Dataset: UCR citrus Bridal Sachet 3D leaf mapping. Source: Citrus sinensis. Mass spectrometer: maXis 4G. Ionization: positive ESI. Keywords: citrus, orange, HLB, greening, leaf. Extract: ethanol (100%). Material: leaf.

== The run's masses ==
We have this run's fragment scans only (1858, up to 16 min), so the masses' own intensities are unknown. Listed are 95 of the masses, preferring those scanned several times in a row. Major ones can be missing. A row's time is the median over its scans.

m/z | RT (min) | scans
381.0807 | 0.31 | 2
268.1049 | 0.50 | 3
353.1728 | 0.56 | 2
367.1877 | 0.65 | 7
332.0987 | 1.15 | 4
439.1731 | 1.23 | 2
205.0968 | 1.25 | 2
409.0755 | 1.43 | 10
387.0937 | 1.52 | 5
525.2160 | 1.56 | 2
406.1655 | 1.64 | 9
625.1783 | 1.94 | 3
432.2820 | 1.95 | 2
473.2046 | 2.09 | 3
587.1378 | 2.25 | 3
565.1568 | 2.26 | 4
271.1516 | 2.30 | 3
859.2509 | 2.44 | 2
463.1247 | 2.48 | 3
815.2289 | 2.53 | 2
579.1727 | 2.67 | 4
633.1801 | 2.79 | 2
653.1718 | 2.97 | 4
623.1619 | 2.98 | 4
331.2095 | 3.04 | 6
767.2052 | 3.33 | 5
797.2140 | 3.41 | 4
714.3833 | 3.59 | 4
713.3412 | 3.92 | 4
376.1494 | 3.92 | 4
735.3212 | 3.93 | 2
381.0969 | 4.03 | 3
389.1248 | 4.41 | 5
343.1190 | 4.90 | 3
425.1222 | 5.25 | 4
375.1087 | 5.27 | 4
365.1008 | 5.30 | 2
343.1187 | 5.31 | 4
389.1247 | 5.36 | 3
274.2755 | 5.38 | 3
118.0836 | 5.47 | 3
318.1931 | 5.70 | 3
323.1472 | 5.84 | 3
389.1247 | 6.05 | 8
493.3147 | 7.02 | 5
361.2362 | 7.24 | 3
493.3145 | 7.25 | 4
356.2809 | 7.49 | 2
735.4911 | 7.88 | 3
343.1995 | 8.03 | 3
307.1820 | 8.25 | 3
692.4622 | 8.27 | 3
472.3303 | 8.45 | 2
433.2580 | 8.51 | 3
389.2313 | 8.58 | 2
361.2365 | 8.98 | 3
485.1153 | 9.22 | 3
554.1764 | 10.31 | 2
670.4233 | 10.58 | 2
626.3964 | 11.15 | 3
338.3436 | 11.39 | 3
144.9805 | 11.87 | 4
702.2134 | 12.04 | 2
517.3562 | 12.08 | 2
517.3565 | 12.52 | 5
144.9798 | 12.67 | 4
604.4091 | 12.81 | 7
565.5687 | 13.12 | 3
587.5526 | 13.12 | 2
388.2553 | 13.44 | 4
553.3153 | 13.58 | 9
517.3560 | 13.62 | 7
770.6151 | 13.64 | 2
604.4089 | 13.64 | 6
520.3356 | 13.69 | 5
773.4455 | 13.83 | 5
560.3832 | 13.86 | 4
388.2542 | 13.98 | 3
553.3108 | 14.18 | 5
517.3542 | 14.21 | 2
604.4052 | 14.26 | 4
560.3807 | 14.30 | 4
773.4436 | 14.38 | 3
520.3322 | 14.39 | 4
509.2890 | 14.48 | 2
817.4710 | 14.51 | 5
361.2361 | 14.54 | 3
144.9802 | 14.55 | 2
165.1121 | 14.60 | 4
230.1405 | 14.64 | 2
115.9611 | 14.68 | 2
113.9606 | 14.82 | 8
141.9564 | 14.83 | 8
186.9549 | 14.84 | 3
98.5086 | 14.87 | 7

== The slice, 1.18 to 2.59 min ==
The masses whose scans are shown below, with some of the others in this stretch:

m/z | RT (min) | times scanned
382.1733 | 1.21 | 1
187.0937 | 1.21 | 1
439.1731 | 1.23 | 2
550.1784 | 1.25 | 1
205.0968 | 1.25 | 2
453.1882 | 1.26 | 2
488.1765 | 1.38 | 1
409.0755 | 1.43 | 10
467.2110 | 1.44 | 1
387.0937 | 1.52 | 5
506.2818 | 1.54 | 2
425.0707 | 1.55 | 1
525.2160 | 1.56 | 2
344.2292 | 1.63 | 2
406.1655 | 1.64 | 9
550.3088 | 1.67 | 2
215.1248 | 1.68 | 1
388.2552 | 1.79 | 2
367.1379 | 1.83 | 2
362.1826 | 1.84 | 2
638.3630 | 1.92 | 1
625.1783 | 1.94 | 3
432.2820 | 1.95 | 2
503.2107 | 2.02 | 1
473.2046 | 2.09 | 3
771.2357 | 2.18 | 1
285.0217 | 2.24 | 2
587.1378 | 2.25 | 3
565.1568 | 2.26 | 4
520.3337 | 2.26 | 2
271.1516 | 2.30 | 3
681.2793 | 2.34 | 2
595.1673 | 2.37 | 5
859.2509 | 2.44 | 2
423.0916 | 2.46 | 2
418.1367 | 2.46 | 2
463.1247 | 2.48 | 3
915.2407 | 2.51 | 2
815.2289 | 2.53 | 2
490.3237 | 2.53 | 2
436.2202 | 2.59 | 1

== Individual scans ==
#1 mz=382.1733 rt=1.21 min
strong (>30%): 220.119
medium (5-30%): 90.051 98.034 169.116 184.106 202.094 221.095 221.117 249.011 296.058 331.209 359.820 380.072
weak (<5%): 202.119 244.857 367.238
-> [M+H]+ of C15H27NO10; a weak lead is CC(C)(COC1OC(CO)C(O)C(O)C1O)C(O)C(=O)NCCC(=O)O or something close to it. (p = 0.52). Likely class: Fatty Acyls. A better scan would help confirm this.
Assigned peaks: m/z 220.119 C9H18NO5+; m/z 221.117 C13H17O3+; m/z 296.058 C9H14NO10+ (loss of C6H14)
Chance of each structure for C15H27NO10 [M+H]+: 21% CC(C)(COC1OC(CO)C(O)C(O)C1O)C(O)C(=O)NCCC(=O)O; 79% none of these

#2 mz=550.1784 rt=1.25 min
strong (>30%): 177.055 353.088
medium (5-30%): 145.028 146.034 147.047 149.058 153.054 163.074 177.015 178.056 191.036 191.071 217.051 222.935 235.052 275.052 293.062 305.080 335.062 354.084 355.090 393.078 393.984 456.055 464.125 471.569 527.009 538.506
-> No formula scored well. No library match.

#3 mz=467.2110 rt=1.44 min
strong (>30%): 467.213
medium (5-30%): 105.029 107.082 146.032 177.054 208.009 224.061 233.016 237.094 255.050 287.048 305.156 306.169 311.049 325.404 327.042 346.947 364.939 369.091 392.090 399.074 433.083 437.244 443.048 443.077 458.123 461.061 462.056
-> Composition C18H36NaO12+; not identified further. This ion alone may not settle the call.

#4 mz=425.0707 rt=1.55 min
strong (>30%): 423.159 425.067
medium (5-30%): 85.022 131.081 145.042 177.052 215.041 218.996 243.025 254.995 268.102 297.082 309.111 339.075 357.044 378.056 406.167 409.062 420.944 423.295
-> Composition C16H18NaO12+; not identified further. This ion alone may not settle the call.

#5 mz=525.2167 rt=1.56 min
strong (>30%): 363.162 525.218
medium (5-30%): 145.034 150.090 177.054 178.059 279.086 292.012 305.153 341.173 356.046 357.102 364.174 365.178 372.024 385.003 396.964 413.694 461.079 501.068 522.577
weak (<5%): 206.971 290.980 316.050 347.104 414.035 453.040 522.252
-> Ion formula probably C20H38NaO14+. This ion alone may not settle the call.

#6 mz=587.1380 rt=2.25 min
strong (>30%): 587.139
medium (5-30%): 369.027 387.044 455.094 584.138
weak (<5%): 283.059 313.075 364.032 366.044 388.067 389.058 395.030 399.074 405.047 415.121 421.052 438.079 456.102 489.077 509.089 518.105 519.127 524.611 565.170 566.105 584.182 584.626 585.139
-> Ion formula probably C26H28NaO14+. A better scan would help confirm this. (p = 0.79).
Assigned peaks: m/z 405.047 C18H13O11+; m/z 421.052 C20H14NaO9+; m/z 455.094 C21H20NaO10+; m/z 509.089 C20H22NaO14+ (loss of C6H6); m/z 587.139 C26H28NaO14+ (precursor)

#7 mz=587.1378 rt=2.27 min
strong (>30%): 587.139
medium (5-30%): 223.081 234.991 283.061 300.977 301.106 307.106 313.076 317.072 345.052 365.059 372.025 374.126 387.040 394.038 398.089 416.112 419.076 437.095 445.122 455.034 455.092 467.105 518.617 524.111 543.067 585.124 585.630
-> Ion formula probably C26H28NaO14+. A better scan would help confirm this. (p = 0.81).
Assigned peaks: m/z 223.081 C8H15O7+; m/z 300.977 C8H6NaO11+; m/z 307.106 C21H16NaO+; m/z 317.072 C9H17O12+; m/z 365.059 C18H14NaO7+; m/z 445.122 C24H22NaO7+; m/z 455.092 C21H20NaO10+; m/z 587.139 C26H28NaO14+ (precursor)

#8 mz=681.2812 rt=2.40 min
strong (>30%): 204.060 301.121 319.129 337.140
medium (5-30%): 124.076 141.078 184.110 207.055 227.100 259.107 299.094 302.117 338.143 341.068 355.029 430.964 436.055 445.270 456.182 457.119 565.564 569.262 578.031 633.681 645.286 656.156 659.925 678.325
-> Candidate ion formulas, none certain: C27H45N4O16+, score 0.09. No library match.

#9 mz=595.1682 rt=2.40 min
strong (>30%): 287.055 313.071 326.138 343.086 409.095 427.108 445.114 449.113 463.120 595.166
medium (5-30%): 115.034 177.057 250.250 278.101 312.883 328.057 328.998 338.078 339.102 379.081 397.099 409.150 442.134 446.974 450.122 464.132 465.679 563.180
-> Ion formula probably C27H31O15+. (p = 0.88). Likely class: Flavonoids.
Assigned peaks: m/z 287.055 C15H11O6+; m/z 313.071 C17H13O6+; m/z 328.998 C8H9O14+; m/z 343.086 C11H19O12+; m/z 397.099 C14H21O13+; m/z 409.095 C15H21O13+; m/z 409.150 C20H25O9+; m/z 427.108 C15H23O14+; m/z 463.120 C22H23O11+; m/z 595.166 C27H31O15+ (precursor)

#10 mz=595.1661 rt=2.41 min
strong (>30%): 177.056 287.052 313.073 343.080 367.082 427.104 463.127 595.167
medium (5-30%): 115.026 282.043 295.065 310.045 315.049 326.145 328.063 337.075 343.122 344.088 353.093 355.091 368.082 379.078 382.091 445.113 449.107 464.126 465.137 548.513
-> Composition C27H31O15+; not identified further. (p = 0.98).
Assigned peaks: m/z 287.052 C15H11O6+; m/z 295.065 C10H15O10+; m/z 313.073 C10H17O11+; m/z 315.049 C16H11O7+; m/z 337.075 C12H17O11+; m/z 343.080 C18H15O7+; m/z 343.122 C12H23O11+; m/z 353.093 C9H21O14+; m/z 367.082 C20H15O7+; m/z 449.107 C21H21O11+; m/z 465.137 C22H25O11+; m/z 595.167 C27H31O15+ (precursor)

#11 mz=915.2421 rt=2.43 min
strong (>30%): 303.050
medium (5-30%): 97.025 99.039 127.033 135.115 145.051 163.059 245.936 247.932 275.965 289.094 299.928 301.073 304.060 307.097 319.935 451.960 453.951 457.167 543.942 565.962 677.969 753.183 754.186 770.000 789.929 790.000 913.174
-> Ion formula probably C39H47O25+. A better scan would help confirm this. (p = 0.80).
Assigned peaks: m/z 163.059 C6H11O5+; m/z 301.073 C9H17O11+; m/z 303.050 C15H11O7+; m/z 307.097 C19H15O4+; m/z 753.183 C33H37O20+

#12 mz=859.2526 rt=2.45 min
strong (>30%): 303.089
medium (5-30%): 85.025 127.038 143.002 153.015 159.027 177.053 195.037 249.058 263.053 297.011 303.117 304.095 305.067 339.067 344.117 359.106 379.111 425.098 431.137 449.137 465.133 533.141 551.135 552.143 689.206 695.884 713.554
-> Ion formula probably C37H47O23+. (p = 0.58).
Assigned peaks: m/z 127.038 C6H7O3+; m/z 159.027 C6H7O5+; m/z 177.053 C10H9O3+; m/z 249.058 C9H13O8+; m/z 263.053 C13H11O6+; m/z 303.089 C9H19O11+; m/z 303.117 C24H15+; m/z 305.067 C15H13O7+; m/z 339.067 C15H15O9+; m/z 359.106 C26H15O2+; m/z 379.111 C29H15O+; m/z 431.137 C15H27O14+; m/z 449.137 C29H21O5+; m/z 551.135 C25H27O14+

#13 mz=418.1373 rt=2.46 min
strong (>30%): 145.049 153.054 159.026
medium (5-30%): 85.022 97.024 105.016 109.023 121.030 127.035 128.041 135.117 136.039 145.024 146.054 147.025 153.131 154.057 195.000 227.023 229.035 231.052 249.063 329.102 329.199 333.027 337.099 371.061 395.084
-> Ion formula probably C17H24NO11+. A better scan would help confirm this. (p = 0.82).
Assigned peaks: m/z 121.030 C7H5O2+; m/z 135.117 C10H15+; m/z 145.049 C6H9O4+; m/z 153.054 C8H9O3+; m/z 229.035 C9H9O7+

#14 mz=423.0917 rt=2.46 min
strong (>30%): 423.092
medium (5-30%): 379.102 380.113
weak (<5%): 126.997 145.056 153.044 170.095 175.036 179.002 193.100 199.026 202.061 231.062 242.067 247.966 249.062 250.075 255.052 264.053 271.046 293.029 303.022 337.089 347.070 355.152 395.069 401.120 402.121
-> C17H20NaO11+; most likely C17H20O11 as [M+Na]+. No structure assigned. A better scan would help confirm this. (p = 0.78).
Assigned peaks: m/z 175.036 C8H8NaO3+; m/z 193.100 C15H13+; m/z 231.062 C11H12NaO4+; m/z 271.046 C11H11O8+; m/z 293.029 C13H9O8+; m/z 347.070 C15H16NaO8+ (loss of C2H4O3); m/z 379.102 C16H20NaO9+ (loss of CO2); m/z 423.092 C17H20NaO11+ (precursor)

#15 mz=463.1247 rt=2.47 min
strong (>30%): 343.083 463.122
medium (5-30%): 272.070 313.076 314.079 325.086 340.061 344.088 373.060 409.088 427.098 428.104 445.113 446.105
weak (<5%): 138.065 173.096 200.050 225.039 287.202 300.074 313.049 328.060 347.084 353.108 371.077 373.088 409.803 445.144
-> Composition C22H23O11+; not identified further.

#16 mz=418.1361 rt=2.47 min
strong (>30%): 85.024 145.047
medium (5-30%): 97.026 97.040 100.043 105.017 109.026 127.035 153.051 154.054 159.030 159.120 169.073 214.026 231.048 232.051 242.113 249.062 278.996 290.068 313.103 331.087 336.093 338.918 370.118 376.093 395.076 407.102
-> Comes out with scan 14, and the two masses fit one molecule, C17H20O11, as [M+Na]+ there and [M+NH4]+ here. The ion is then C17H24NO11+.

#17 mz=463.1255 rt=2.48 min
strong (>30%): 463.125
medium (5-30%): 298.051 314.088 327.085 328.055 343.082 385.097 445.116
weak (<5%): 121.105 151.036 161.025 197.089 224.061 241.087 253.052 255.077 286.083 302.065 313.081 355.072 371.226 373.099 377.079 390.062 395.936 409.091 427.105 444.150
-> Composition C22H23O11+; not identified further. A better scan would help confirm this.

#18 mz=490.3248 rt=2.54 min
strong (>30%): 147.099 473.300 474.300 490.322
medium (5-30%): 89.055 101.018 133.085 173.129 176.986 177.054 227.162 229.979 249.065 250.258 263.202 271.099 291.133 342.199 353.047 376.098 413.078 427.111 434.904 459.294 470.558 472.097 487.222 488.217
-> Ion formula probably C21H48NO11+. A better scan would help confirm this.

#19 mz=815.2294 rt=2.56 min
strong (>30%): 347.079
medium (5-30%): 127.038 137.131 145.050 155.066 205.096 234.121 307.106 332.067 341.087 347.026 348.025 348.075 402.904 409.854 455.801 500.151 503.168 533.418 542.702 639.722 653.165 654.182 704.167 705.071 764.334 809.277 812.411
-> Ion formula probably C35H43O22+. A better scan would help confirm this. (p = 0.80).
Assigned peaks: m/z 127.038 C6H7O3+; m/z 137.131 C10H17+; m/z 145.050 C6H9O4+; m/z 341.087 C15H17O9+; m/z 347.026 C12H11O12+; m/z 347.079 C10H19O13+; m/z 653.165 C29H33O17+

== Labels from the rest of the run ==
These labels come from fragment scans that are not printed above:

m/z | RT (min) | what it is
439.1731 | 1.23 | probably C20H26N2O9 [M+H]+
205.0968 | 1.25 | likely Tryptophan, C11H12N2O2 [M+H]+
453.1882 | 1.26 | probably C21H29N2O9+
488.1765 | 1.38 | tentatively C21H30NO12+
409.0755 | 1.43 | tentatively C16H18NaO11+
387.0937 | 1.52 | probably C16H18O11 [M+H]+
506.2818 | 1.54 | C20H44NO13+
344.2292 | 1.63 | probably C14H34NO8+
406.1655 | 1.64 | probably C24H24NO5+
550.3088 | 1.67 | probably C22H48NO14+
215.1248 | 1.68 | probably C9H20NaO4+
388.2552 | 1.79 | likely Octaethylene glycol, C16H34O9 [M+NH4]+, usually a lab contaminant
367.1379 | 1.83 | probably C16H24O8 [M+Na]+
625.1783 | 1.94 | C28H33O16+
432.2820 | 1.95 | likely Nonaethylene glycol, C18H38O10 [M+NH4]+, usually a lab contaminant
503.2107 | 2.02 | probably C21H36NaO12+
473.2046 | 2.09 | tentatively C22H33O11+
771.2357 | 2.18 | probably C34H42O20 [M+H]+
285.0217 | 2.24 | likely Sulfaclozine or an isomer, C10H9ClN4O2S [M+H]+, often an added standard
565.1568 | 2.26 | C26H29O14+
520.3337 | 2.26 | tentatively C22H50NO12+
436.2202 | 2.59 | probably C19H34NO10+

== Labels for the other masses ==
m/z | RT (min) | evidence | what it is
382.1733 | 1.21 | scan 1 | tentatively CC(C)(COC1OC(CO)C(O)C(O)C1O)C(O)C(=O)NCCC(=O)O or an isomer, C15H27NO10 [M+H]+
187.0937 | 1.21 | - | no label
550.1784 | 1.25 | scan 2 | no label
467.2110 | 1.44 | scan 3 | probably C18H36NaO12+
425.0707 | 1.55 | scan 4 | probably C16H18NaO12+
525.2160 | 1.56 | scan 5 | tentatively C20H38NaO14+
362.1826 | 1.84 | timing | probably [M+NH4]+ of the molecule that gives 367.1379 (C16H24O8)
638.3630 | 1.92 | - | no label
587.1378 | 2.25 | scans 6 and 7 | tentatively C26H28NaO14+
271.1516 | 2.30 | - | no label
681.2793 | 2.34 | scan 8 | no label
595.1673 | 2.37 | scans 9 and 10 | tentatively C27H31O15+
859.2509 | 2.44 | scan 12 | tentatively C37H47O23+
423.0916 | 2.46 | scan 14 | probably C17H20O11 [M+Na]+
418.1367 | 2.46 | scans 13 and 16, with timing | probably [M+NH4]+ of the molecule that gives 423.0916 (C17H20O11)
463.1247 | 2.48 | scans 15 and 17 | probably C22H23O11+
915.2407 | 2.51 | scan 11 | tentatively C39H47O25+
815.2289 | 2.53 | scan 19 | tentatively C35H43O22+
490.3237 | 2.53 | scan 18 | tentatively C21H48NO11+, in a PEG-type series, so probably a contaminant

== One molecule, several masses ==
- At 1.83 min, 2 masses probably come from one molecule, C16H24O8: 367.1379 [M+Na]+ and 362.1826 [M+NH4]+.
- At 2.46 min, 2 masses probably come from one molecule, C17H20O11: 423.0916 [M+Na]+ and 418.1367 [M+NH4]+.